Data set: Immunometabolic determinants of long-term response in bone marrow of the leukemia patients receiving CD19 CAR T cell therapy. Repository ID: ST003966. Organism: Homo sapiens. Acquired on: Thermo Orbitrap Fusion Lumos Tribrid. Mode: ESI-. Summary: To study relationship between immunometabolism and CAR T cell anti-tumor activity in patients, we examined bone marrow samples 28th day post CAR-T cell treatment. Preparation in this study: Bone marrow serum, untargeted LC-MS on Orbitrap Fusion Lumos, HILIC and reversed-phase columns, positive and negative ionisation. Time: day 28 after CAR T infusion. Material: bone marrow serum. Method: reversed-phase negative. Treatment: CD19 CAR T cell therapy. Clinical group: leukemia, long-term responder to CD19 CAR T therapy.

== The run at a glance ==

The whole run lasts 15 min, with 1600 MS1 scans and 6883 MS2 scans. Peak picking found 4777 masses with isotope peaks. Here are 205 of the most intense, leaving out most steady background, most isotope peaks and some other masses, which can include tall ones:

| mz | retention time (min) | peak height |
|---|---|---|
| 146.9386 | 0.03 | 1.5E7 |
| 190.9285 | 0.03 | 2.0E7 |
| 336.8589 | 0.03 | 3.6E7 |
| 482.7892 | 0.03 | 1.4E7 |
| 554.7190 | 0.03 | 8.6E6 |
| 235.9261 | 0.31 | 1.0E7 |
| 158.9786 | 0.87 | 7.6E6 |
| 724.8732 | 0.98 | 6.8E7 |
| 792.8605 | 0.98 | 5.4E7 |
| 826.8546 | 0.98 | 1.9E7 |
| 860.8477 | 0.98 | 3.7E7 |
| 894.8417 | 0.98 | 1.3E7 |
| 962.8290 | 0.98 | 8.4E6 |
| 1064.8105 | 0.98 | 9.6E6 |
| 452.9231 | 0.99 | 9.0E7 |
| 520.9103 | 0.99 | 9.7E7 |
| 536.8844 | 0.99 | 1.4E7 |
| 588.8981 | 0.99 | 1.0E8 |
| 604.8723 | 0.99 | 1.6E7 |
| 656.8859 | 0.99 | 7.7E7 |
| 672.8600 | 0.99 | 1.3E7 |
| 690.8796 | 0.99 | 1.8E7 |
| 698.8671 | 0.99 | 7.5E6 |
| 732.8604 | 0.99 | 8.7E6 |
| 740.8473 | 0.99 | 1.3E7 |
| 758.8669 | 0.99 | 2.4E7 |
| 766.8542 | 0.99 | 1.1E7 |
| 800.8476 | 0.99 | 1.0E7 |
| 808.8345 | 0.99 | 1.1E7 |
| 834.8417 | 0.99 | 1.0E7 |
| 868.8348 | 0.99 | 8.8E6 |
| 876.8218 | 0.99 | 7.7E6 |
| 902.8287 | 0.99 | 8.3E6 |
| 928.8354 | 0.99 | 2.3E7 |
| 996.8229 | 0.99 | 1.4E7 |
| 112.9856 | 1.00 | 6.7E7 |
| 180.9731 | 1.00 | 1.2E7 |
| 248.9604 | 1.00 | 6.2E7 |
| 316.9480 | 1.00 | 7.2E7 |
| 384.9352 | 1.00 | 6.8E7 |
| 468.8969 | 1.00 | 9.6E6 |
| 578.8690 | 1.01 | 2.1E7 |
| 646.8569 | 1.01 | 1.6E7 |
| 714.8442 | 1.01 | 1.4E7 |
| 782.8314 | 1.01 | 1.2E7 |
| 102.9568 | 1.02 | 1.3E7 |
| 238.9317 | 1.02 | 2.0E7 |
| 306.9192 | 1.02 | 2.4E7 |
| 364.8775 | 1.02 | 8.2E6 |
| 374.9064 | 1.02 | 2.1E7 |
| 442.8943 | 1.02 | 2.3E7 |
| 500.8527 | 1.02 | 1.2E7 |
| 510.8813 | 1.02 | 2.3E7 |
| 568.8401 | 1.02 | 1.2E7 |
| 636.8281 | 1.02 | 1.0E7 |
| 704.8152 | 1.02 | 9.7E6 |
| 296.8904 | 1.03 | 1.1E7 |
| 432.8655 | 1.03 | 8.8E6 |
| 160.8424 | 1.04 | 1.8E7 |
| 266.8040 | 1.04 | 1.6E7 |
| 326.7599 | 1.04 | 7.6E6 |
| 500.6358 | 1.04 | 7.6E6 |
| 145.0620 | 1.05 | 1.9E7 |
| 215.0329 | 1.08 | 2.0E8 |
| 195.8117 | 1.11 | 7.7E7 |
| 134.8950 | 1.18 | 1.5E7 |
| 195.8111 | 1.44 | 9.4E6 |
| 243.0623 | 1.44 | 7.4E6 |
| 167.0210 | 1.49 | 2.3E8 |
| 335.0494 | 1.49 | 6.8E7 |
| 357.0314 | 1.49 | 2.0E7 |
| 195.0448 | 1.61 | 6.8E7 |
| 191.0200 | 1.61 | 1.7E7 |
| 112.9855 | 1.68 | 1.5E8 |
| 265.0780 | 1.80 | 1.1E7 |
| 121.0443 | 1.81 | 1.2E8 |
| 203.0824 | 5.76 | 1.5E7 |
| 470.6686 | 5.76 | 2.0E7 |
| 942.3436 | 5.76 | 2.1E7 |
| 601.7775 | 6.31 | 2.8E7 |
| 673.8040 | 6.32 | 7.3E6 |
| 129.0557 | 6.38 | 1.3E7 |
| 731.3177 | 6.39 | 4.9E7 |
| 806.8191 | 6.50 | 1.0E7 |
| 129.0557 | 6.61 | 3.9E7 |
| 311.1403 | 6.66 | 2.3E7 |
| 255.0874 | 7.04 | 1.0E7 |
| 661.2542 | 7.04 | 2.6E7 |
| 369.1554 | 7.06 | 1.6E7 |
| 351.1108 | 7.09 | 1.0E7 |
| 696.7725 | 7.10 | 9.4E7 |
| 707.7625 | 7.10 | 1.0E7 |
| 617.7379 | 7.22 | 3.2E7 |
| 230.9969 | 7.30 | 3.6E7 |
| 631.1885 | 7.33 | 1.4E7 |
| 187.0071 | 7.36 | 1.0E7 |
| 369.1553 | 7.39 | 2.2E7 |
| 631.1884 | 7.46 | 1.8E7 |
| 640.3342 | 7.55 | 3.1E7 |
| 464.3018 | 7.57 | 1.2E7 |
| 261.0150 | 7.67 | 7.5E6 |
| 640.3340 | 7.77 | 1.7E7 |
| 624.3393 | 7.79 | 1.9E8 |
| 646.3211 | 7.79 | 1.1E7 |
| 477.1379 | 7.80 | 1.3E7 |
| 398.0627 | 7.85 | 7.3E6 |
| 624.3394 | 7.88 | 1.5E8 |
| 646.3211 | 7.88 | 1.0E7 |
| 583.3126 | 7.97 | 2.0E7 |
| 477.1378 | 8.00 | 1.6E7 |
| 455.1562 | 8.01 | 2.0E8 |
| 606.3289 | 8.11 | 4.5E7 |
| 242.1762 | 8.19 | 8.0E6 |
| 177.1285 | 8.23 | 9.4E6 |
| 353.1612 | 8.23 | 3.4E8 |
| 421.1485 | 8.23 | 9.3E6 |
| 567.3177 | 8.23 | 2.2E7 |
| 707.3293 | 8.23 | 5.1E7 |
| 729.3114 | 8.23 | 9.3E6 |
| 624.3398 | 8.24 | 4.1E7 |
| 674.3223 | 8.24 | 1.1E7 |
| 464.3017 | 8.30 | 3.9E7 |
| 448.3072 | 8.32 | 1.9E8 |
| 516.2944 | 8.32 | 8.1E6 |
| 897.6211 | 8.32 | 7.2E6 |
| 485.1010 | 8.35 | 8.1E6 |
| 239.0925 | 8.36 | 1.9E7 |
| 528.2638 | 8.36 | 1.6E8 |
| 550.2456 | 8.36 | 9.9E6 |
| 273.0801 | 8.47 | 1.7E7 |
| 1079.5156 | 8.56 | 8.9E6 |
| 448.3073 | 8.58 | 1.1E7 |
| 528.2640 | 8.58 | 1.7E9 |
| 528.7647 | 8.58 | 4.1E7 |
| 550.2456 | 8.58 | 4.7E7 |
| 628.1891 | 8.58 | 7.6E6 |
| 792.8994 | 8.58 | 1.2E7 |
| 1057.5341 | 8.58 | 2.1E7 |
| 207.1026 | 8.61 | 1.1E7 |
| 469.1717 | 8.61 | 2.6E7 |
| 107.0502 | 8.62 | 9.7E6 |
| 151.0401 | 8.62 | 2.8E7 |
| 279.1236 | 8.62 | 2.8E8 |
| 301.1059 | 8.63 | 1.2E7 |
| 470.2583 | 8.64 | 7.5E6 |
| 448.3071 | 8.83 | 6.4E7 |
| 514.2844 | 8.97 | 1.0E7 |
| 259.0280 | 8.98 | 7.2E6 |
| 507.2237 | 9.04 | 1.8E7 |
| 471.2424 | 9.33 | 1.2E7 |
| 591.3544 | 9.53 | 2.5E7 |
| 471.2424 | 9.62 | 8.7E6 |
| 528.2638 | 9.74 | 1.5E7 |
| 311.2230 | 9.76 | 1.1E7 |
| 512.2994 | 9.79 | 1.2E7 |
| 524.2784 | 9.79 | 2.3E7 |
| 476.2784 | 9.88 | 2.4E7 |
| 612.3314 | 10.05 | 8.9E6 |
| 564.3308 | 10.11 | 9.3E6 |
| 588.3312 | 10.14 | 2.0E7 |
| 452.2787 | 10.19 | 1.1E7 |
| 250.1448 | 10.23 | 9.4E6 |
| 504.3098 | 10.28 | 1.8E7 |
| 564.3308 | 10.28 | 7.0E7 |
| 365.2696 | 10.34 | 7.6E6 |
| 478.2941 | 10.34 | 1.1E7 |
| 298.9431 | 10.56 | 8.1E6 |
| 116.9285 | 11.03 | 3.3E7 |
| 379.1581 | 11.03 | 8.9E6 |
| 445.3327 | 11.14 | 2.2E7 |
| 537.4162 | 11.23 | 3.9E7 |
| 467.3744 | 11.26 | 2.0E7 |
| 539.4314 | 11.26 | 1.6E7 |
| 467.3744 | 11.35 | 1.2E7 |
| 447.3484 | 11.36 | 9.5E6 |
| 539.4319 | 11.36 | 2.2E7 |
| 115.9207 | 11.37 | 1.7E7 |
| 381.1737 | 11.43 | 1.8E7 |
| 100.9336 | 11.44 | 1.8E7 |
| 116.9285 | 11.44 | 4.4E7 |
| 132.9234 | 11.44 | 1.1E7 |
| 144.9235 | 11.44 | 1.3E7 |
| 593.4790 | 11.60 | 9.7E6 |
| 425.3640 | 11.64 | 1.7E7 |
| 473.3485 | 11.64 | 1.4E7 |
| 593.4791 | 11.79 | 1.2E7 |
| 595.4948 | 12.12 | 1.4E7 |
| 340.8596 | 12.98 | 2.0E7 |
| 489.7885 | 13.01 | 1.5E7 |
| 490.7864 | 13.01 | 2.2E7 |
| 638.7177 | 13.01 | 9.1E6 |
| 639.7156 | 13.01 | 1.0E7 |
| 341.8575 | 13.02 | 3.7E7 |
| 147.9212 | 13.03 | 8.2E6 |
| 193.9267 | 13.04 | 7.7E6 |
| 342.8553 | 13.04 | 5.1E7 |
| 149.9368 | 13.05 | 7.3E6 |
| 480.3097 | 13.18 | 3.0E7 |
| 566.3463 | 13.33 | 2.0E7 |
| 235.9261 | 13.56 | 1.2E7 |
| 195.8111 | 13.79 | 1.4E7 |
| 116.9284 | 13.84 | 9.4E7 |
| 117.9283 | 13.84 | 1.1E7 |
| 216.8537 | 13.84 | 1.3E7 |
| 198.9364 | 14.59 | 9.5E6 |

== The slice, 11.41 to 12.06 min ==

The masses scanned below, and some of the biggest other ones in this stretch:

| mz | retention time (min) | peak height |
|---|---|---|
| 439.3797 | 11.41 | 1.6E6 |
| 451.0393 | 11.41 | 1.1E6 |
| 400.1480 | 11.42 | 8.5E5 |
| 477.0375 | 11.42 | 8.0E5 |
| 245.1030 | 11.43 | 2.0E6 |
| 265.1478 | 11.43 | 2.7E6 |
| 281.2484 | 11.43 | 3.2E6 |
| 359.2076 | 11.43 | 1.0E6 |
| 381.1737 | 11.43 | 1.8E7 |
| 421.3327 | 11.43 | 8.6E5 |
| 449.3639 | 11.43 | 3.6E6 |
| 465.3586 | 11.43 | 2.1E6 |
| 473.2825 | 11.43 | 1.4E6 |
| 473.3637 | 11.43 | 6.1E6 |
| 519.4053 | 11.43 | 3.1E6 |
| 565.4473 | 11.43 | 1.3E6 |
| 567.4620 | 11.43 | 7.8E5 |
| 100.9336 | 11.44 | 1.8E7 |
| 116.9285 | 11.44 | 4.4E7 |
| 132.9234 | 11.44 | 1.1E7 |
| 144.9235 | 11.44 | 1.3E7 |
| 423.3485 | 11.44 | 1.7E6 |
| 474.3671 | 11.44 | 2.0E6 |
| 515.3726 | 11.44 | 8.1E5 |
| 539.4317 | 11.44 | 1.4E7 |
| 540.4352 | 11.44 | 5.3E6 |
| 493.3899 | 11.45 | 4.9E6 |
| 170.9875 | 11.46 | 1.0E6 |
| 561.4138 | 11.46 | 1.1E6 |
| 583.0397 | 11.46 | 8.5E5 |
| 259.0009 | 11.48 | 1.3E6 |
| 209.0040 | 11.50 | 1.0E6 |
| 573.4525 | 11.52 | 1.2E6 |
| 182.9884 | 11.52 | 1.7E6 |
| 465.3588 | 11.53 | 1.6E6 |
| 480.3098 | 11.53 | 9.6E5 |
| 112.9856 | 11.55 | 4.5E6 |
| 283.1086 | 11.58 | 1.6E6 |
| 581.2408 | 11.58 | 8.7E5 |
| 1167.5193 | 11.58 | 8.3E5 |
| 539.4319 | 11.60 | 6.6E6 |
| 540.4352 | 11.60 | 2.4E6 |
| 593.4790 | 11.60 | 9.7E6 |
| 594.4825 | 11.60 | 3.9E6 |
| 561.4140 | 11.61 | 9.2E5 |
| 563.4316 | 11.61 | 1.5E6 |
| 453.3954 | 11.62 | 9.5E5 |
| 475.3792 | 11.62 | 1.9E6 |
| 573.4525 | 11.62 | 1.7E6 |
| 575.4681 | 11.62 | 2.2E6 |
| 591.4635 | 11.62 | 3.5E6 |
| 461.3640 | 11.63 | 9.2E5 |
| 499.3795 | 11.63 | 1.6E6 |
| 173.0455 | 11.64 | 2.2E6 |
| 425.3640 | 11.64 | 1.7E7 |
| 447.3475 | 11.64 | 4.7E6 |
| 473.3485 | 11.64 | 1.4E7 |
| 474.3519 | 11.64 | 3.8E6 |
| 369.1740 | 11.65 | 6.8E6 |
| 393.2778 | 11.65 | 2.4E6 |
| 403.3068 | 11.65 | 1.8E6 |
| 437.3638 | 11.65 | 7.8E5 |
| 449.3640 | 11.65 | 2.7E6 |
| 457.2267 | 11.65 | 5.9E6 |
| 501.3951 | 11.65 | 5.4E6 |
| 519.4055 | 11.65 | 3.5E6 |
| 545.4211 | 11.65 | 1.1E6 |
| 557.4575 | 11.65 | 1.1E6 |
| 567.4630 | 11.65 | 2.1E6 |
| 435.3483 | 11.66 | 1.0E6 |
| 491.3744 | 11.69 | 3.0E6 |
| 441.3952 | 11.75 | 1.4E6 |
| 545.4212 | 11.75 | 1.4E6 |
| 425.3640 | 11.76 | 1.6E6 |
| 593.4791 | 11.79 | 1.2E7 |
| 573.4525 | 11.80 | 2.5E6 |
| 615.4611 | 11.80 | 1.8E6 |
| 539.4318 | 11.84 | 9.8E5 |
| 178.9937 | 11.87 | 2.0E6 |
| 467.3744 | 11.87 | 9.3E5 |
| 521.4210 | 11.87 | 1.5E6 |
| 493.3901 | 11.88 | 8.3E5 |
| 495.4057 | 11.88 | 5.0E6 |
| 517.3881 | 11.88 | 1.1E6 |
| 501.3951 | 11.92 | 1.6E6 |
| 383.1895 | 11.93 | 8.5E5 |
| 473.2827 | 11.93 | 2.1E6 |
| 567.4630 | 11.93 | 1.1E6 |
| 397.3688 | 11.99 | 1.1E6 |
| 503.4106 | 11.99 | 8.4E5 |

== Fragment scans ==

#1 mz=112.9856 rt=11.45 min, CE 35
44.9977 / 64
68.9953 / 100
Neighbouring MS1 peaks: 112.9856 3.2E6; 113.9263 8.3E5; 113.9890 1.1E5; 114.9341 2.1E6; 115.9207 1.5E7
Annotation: Composition C2F3O2-; not identified further. Likely class: Carboxylic acids and derivatives. Possibly formed in the source.
Peak formulas, by exact mass:
- m/z 68.9953 CF3-

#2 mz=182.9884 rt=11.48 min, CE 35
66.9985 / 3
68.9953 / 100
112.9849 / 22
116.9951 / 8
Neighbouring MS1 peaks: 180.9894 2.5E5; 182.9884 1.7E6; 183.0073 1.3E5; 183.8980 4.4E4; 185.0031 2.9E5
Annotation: Composition C3HF6O2-; not identified further. Likely class: Organooxygen compounds.
Peak formulas, by exact mass:
- m/z 68.9953 CF3-
- m/z 112.9849 C2F3O2-

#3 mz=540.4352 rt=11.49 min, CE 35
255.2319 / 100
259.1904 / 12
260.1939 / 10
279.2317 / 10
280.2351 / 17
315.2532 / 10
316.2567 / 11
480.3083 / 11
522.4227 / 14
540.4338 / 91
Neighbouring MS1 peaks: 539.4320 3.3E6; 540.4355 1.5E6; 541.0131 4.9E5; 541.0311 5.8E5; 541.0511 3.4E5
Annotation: Composition C32H59O6-; not identified further. What was isolated is the M+1 isotope of that ion. The spectrum may be mixed.

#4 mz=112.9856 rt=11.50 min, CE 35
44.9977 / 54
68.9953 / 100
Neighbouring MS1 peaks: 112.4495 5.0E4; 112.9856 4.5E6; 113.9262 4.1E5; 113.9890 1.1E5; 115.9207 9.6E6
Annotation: Composition C2F3O2-; not identified further. Likely class: Carboxylic acids and derivatives. Possibly formed in the source.
Peak formulas, by exact mass:
- m/z 68.9953 CF3-

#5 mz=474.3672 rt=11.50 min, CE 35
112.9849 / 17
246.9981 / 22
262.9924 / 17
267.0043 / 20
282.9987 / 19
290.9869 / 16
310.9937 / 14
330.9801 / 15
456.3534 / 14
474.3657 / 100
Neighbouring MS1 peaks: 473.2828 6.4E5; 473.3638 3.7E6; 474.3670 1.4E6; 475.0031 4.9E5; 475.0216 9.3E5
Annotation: Tentative composition C30H49O4-. What was isolated is the M+1 isotope of that ion. The spectrum may be mixed.

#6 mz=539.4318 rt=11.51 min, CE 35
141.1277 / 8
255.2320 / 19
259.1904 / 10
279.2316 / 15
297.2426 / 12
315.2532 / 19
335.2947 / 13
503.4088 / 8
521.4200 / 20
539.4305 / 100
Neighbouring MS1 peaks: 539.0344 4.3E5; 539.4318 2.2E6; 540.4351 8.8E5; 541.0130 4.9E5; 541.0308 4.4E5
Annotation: C32H59O6-; most likely C32H60O6 as [M-H]-. No structure assigned.
Peak formulas, by exact mass:
- m/z 141.1277 C9H17O-
- m/z 255.2320 C16H31O2-
- m/z 259.1904 C14H27O4-
- m/z 279.2316 C18H31O2-
- m/z 297.2426 C18H33O3-
- m/z 315.2532 C18H35O4-
- m/z 335.2947 C22H39O2-
- m/z 503.4088 C32H55O4-
- m/z 539.4305 precursor

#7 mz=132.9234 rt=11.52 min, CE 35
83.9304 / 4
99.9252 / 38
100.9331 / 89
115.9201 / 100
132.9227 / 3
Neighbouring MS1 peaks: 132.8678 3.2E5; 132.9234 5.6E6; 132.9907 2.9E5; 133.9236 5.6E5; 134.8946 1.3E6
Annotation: Reads as inorganic or metal-containing ion.

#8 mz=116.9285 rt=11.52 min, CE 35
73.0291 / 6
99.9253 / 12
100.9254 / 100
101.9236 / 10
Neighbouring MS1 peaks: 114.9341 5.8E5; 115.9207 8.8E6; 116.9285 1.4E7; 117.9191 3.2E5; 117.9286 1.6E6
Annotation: Reads as inorganic or metal-containing ion.

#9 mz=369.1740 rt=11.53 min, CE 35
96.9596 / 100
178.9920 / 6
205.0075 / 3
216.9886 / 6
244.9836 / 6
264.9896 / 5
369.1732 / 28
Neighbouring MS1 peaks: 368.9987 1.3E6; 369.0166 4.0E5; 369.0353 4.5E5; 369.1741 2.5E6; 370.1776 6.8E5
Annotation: [M-H]- of C19H30O5S; best candidate, uncertain: epiandrosterone sulfate, CC12CCC3C(CCC4CC(OS(=O)(=O)O)CCC43C)C1CCC2=O. Likely class: Steroids and steroid derivatives. This scan alone may not settle the call. The spectrum may be mixed.
Peak formulas, by exact mass:
- m/z 96.9596 HO4S-
- m/z 369.1732 precursor
Ranked candidates for C19H30O5S [M-H]-:
- epiandrosterone sulfate, CC12CCC3C(CCC4CC(OS(=O)(=O)O)CCC43C)C1CCC2=O: 0.60
- 4-androsten-3beta,17beta-diol 17-sulfate, CC12CCC(O)C=C1CCC1C2CCC2(C)C(OS(=O)(=O)O)CCC12: 0.06
- CC12CCCCC1=CCC1C2CCC2(C(O)OS(=O)(=O)O)CCCC12: 0.05
- none of these: 0.29

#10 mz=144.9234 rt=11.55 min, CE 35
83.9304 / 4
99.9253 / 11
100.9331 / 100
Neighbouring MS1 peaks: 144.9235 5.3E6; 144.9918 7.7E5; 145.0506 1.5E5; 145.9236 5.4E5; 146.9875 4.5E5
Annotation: Reads as inorganic or metal-containing ion.

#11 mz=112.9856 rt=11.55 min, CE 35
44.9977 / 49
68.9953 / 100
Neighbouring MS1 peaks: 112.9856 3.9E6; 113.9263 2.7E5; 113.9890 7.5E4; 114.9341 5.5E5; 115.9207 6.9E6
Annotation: Composition C2F3O2-; not identified further. Likely class: Carboxylic acids and derivatives. Possibly formed in the source.
Peak formulas, by exact mass:
- m/z 68.9953 CF3-

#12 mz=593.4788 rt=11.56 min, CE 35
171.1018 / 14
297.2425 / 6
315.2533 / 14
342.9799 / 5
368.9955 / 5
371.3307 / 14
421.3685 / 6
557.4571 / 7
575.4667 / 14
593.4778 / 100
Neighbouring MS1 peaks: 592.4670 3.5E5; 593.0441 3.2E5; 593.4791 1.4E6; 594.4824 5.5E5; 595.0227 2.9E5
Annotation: C36H65O6-; most likely C36H66O6 as [M-H]-. No structure assigned.

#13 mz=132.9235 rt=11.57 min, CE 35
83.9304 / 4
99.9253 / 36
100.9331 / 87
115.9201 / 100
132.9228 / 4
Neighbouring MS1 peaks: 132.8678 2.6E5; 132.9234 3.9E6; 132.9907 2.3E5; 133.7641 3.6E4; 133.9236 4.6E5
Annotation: Reads as inorganic or metal-containing ion.

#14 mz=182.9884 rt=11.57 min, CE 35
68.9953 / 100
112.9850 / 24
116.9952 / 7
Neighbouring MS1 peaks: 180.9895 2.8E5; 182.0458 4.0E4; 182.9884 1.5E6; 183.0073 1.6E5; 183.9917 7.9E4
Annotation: Composition C3HF6O2-; not identified further. Likely class: Organooxygen compounds.
Peak formulas, by exact mass:
- m/z 68.9953 CF3-
- m/z 112.9850 C2F3O2-

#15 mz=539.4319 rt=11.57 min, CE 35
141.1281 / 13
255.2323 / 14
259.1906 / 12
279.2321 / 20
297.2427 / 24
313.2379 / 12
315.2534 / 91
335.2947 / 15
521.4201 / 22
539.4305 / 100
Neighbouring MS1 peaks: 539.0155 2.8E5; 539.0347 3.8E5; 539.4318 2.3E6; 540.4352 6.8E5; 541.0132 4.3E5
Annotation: C32H59O6-; most likely C32H60O6 as [M-H]-. No structure assigned. Likely class: Fatty Acyls.
Peak formulas, by exact mass:
- m/z 141.1281 C9H17O-
- m/z 255.2323 C16H31O2-
- m/z 259.1906 C14H27O4-
- m/z 279.2321 C18H31O2-
- m/z 297.2427 C18H33O3-
- m/z 315.2534 C18H35O4-
- m/z 335.2947 C22H39O2-
- m/z 539.4305 precursor

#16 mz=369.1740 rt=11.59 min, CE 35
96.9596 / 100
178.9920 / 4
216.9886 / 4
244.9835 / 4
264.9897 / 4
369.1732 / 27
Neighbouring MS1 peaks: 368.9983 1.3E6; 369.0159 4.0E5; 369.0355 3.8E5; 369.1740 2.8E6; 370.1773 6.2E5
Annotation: [M-H]- of C19H30O5S; best candidate, uncertain: epiandrosterone sulfate, CC12CCC3C(CCC4CC(OS(=O)(=O)O)CCC43C)C1CCC2=O. Likely class: Steroids and steroid derivatives. This scan alone may not settle the call.
Peak formulas, by exact mass:
- m/z 96.9596 HO4S-
- m/z 369.1732 precursor
Ranked candidates for C19H30O5S [M-H]-:
- epiandrosterone sulfate, CC12CCC3C(CCC4CC(OS(=O)(=O)O)CCC43C)C1CCC2=O: 0.60
- 4-androsten-3beta,17beta-diol 17-sulfate, CC12CCC(O)C=C1CCC1C2CCC2(C)C(OS(=O)(=O)O)CCC12: 0.06
- CC12CCCCC1=CCC1C2CCC2(C(O)OS(=O)(=O)O)CCCC12: 0.05
- none of these: 0.29

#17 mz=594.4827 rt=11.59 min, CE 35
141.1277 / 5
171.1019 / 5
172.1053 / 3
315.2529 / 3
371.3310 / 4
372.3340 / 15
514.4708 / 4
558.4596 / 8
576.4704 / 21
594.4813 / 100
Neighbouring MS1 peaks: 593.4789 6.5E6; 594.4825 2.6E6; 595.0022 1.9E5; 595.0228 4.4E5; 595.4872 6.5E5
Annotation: Composition C36H65O6-; not identified further. What was isolated is the M+1 isotope of that ion.

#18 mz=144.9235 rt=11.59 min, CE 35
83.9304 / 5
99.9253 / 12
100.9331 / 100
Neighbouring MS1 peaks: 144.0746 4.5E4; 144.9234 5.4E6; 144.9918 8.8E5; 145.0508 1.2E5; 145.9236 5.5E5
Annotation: Reads as inorganic or metal-containing ion.

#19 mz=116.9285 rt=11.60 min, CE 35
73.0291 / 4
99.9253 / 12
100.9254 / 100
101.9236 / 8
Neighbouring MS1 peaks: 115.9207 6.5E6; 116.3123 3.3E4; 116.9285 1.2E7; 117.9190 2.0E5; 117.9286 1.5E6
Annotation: Reads as inorganic or metal-containing ion.

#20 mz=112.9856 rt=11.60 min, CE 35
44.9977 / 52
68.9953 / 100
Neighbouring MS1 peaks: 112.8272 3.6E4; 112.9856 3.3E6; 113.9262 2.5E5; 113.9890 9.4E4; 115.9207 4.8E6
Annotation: Composition C2F3O2-; not identified further. Likely class: Carboxylic acids and derivatives. Possibly formed in the source.
Peak formulas, by exact mass:
- m/z 68.9953 CF3-

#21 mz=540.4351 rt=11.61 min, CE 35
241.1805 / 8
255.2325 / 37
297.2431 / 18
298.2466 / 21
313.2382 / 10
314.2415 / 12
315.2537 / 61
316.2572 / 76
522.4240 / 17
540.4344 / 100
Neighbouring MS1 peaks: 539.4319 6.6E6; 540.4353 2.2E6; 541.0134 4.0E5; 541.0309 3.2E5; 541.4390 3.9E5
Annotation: Composition C32H59O6-; not identified further. What was isolated is the M+1 isotope of that ion.

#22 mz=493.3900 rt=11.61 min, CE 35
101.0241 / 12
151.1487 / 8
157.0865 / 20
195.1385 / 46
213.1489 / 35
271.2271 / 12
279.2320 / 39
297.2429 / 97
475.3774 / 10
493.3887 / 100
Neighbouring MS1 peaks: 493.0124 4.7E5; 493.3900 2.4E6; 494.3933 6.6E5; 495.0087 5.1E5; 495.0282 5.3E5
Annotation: Tentative composition C30H53O5-.
Peak formulas, by exact mass:
- m/z 101.0241 C4H5O3-
- m/z 151.1487 C11H19-
- m/z 157.0865 C8H13O3-
- m/z 195.1385 C12H19O2-
- m/z 213.1489 C12H21O3-
- m/z 271.2271 C16H31O3-
- m/z 279.2320 C18H31O2-
- m/z 297.2429 C18H33O3-
- m/z 475.3774 C30H51O4-
- m/z 493.3887 precursor

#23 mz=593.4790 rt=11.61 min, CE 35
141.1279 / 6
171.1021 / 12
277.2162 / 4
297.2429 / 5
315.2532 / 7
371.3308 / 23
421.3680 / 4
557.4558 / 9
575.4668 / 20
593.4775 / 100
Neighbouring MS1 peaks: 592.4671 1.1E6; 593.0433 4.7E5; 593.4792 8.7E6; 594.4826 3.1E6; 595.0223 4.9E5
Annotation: C36H65O6-; most likely C36H66O6 as [M-H]-. No structure assigned.
Peak formulas, by exact mass:
- m/z 141.1279 C9H17O-
- m/z 171.1021 C9H15O3-
- m/z 277.2162 C18H29O2-
- m/z 297.2429 C18H33O3-
- m/z 315.2532 C18H35O4-
- m/z 371.3308 C26H43O-
- m/z 557.4558 C36H61O4-
- m/z 575.4668 C36H63O5-
- m/z 593.4775 precursor

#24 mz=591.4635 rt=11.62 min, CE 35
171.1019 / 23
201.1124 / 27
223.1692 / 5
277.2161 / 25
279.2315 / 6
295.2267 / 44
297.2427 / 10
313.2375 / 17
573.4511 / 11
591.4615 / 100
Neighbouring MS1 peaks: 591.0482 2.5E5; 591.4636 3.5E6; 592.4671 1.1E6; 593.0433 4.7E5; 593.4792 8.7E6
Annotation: Composition C36H63O6-; not identified further. Likely class: Fatty Acyls.
Peak formulas, by exact mass:
- m/z 171.1019 C9H15O3-
- m/z 201.1124 C10H17O4-
- m/z 223.1692 C14H23O2-
- m/z 277.2161 C18H29O2-
- m/z 279.2315 C18H31O2-
- m/z 295.2267 C18H31O3-
- m/z 297.2427 C18H33O3-
- m/z 313.2375 C18H33O4-
- m/z 573.4511 C36H61O5-
- m/z 591.4615 precursor

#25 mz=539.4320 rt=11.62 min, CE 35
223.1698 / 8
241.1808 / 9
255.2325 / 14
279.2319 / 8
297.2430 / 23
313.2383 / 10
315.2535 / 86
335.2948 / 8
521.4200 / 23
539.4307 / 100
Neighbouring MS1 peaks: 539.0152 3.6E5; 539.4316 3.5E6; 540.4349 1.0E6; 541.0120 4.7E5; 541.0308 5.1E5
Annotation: C32H59O6-; most likely C32H60O6 as [M-H]-. No structure assigned.

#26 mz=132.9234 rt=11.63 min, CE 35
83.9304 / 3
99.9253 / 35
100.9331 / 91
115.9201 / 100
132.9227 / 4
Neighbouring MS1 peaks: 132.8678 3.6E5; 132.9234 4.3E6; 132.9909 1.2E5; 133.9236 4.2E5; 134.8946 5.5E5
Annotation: Reads as inorganic or metal-containing ion.

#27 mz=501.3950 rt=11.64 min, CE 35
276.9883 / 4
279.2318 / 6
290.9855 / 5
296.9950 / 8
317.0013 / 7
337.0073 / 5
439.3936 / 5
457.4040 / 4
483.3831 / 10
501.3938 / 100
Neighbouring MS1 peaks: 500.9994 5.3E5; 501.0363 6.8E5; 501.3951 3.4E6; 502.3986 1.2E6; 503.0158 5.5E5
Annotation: A weak lead: FA 32:5;O2, C32H54O4, [M-H]-.

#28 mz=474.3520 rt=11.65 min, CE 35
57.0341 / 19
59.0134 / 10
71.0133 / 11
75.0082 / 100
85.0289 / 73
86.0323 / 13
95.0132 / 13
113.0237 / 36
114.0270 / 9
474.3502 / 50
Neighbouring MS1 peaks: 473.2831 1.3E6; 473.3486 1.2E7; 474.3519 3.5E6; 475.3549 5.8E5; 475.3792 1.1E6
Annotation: C26H49O7-; most likely C26H50O7 as [M-H]-. No structure assigned. What was isolated is the M+1 isotope of that ion.

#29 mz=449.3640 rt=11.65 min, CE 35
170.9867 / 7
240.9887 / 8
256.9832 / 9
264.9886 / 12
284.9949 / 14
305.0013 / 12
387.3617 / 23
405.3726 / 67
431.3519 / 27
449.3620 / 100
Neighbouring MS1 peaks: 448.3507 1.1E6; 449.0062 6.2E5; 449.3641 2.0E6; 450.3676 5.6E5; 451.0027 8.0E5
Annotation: C28H49O4-; most likely C28H50O4 as [M-H]-. No structure assigned. Likely class: Fatty Acyls.
Peak formulas, by exact mass:
- m/z 387.3617 C27H47O-
- m/z 405.3726 C27H49O2-
- m/z 431.3519 C28H47O3-
- m/z 449.3620 precursor

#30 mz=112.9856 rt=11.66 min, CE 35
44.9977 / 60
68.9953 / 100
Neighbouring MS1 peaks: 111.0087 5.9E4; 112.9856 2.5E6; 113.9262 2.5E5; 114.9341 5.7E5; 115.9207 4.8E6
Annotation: Composition C2F3O2-; not identified further. Likely class: Carboxylic acids and derivatives. Possibly formed in the source.
Peak formulas, by exact mass:
- m/z 68.9953 CF3-

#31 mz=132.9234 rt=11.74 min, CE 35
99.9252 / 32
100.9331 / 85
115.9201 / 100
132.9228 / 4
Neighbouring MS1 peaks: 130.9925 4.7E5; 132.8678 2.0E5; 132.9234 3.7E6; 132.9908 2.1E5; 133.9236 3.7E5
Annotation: Reads as inorganic or metal-containing ion.

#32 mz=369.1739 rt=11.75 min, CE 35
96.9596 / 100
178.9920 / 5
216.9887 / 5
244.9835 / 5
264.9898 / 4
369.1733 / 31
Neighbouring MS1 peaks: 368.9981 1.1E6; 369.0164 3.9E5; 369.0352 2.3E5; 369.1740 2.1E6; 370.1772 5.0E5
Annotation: [M-H]- of C19H30O5S; a weak lead is epiandrosterone sulfate, CC12CCC3C(CCC4CC(OS(=O)(=O)O)CCC43C)C1CCC2=O or something close to it. Likely class: Steroids and steroid derivatives. The spectrum may be mixed.
Peak formulas, by exact mass:
- m/z 96.9596 HO4S-
- m/z 369.1733 precursor
Ranked candidates for C19H30O5S [M-H]-:
- epiandrosterone sulfate, CC12CCC3C(CCC4CC(OS(=O)(=O)O)CCC43C)C1CCC2=O: 0.50
- 4-androsten-3beta,17beta-diol 17-sulfate, CC12CCC(O)C=C1CCC1C2CCC2(C)C(OS(=O)(=O)O)CCC12: 0.07
- CC12CCCCC1=CCC1C2CCC2(C(O)OS(=O)(=O)O)CCCC12: 0.05
- none of these: 0.38

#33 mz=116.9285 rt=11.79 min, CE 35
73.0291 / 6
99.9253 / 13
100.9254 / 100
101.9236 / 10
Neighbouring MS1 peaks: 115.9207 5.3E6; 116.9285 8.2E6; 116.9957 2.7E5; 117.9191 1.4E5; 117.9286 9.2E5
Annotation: Reads as inorganic or metal-containing ion.

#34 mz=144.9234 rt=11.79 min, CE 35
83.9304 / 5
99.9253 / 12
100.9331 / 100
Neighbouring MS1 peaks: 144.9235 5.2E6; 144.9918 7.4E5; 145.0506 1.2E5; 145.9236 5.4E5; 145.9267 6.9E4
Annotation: Reads as inorganic or metal-containing ion.

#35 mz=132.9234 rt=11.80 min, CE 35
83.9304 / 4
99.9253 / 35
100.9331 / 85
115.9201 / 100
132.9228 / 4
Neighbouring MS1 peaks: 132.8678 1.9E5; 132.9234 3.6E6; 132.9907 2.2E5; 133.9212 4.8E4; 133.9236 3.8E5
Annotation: Reads as inorganic or metal-containing ion.

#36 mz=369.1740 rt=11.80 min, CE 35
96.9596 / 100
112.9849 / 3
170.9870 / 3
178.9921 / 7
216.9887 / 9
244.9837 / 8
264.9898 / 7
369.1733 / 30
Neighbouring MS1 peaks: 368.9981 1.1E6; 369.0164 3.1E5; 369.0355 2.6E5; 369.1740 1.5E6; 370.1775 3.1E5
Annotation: [M-H]- of C19H30O5S; a weak lead is epiandrosterone sulfate, CC12CCC3C(CCC4CC(OS(=O)(=O)O)CCC43C)C1CCC2=O or something close to it. Likely class: Steroids and steroid derivatives. The spectrum may be mixed.
Peak formulas, by exact mass:
- m/z 96.9596 HO4S-
- m/z 369.1733 precursor
Ranked candidates for C19H30O5S [M-H]-:
- epiandrosterone sulfate, CC12CCC3C(CCC4CC(OS(=O)(=O)O)CCC43C)C1CCC2=O: 0.50
- 4-androsten-3beta,17beta-diol 17-sulfate, CC12CCC(O)C=C1CCC1C2CCC2(C)C(OS(=O)(=O)O)CCC12: 0.07
- CC12CCCCC1=CCC1C2CCC2(C(O)OS(=O)(=O)O)CCCC12: 0.05
- none of these: 0.38

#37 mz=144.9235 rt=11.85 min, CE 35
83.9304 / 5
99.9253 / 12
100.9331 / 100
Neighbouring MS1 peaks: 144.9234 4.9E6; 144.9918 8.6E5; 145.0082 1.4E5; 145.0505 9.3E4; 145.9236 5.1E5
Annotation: Reads as inorganic or metal-containing ion.

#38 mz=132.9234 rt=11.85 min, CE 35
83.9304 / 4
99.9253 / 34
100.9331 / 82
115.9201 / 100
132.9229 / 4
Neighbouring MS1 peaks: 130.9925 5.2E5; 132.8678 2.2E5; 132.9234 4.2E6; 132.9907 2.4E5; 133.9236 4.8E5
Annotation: Reads as inorganic or metal-containing ion.

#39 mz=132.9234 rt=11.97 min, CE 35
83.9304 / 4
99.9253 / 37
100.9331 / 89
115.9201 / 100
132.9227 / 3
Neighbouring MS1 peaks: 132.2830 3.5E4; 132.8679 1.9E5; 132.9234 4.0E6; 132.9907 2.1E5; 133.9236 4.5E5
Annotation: Reads as inorganic or metal-containing ion.

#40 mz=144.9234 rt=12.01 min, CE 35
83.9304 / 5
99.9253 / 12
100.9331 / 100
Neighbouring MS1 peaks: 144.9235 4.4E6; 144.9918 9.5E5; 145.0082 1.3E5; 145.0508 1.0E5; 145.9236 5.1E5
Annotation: Reads as inorganic or metal-containing ion.

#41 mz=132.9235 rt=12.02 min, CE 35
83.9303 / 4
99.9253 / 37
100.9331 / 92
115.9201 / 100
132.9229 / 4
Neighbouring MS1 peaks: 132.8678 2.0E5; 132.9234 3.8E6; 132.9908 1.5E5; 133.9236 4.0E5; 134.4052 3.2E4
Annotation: Reads as inorganic or metal-containing ion.

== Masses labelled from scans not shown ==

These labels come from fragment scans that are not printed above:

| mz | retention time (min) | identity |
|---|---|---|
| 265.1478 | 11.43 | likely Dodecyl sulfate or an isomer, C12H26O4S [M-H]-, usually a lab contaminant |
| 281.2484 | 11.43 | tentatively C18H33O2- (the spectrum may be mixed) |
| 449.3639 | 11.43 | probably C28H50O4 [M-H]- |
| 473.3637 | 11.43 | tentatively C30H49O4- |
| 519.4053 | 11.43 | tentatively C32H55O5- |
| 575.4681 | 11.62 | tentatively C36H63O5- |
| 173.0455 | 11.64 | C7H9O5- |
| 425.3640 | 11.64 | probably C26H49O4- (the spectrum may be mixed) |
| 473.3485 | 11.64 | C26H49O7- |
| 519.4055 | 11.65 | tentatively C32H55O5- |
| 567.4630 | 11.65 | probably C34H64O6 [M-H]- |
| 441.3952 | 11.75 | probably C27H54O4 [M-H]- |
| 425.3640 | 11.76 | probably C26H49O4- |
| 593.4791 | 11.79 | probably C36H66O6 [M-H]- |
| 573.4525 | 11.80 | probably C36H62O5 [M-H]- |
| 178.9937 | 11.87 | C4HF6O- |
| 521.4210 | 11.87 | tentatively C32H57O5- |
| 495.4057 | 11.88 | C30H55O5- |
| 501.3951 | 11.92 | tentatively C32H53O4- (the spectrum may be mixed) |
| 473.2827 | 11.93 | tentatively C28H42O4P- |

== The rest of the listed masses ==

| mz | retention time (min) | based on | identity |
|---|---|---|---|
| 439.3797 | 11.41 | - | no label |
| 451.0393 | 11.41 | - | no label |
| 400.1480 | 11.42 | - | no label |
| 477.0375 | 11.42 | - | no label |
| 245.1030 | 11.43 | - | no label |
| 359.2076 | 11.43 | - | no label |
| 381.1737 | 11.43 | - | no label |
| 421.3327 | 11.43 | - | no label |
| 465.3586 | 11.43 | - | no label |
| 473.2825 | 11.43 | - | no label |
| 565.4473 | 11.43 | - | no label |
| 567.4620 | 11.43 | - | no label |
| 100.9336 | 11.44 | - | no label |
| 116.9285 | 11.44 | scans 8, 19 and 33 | probably an inorganic or metal-containing ion |
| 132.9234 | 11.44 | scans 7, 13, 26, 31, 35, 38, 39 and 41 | probably an inorganic or metal-containing ion |
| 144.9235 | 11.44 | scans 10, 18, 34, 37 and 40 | probably an inorganic or metal-containing ion |
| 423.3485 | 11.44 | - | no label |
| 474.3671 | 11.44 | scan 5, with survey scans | probably an isotope peak of 473.3637 |
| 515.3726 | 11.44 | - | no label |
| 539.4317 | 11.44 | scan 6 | probably C32H60O6 [M-H]- |
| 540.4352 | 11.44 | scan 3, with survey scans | probably an isotope peak of 539.4317 |
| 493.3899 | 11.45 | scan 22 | tentatively C30H53O5- |
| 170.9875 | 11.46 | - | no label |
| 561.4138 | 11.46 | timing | probably [M+Na-2H]- of the molecule that gives 539.4317 (C32H60O6) |
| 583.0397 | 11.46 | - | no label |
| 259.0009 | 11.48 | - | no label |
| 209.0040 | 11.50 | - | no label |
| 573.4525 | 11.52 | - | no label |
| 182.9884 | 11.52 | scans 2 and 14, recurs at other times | C3HF6O2- (perhaps background, or a peak's tail) |
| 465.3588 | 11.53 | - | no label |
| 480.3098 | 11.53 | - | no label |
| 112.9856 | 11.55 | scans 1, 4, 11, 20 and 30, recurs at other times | C2F3O2- (perhaps background, or a peak's tail) |
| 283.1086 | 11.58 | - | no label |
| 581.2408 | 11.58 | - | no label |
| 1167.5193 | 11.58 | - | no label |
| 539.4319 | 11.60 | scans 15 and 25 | probably C32H60O6 [M-H]- |
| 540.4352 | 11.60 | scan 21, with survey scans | probably an isotope peak of 539.4319 |
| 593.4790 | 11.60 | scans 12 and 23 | probably C36H66O6 [M-H]- |
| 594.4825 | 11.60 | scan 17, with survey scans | probably an isotope peak of 593.4790 |
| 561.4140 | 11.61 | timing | probably [M+Na-2H]- of the molecule that gives 539.4319 (C32H60O6) |
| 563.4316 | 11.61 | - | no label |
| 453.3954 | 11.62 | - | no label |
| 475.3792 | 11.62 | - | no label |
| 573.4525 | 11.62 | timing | probably an in-source fragment of the molecule that gives 591.4635 (C36H63O6-) |
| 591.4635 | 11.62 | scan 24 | C36H63O6- |
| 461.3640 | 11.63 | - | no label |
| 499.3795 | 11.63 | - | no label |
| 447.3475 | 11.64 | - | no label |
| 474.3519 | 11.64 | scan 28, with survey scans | probably an isotope peak of 473.3485 |
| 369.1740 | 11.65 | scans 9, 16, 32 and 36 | tentatively epiandrosterone sulfate, C19H30O5S [M-H]- (the spectrum may be mixed) |
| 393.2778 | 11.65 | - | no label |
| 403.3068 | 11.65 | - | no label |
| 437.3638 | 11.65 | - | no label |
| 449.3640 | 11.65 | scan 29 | probably C28H50O4 [M-H]- |
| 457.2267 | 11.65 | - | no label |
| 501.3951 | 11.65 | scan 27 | tentatively FA 32:5;O2, C32H54O4 [M-H]- |
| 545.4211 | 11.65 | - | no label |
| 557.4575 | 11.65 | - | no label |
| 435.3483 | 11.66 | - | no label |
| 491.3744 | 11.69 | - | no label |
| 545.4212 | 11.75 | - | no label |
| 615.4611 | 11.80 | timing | probably [M+Na-2H]- of the molecule that gives 593.4791 (C36H66O6) |
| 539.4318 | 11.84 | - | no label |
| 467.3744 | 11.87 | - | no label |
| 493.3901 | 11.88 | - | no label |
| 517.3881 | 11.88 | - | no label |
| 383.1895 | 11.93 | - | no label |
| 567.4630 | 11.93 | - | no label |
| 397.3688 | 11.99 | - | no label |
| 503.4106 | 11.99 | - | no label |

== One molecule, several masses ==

- At 11.44 min, 2 masses probably come from one molecule, C32H60O6: 539.4317 [M-H]- and 561.4138 [M+Na-2H]-.
- At 11.60 min, 2 masses probably come from one molecule, C32H60O6: 539.4319 [M-H]- and 561.4140 [M+Na-2H]-.
- At 11.79 min, 2 masses probably come from one molecule, C36H66O6: 593.4791 [M-H]- and 615.4611 [M+Na-2H]-.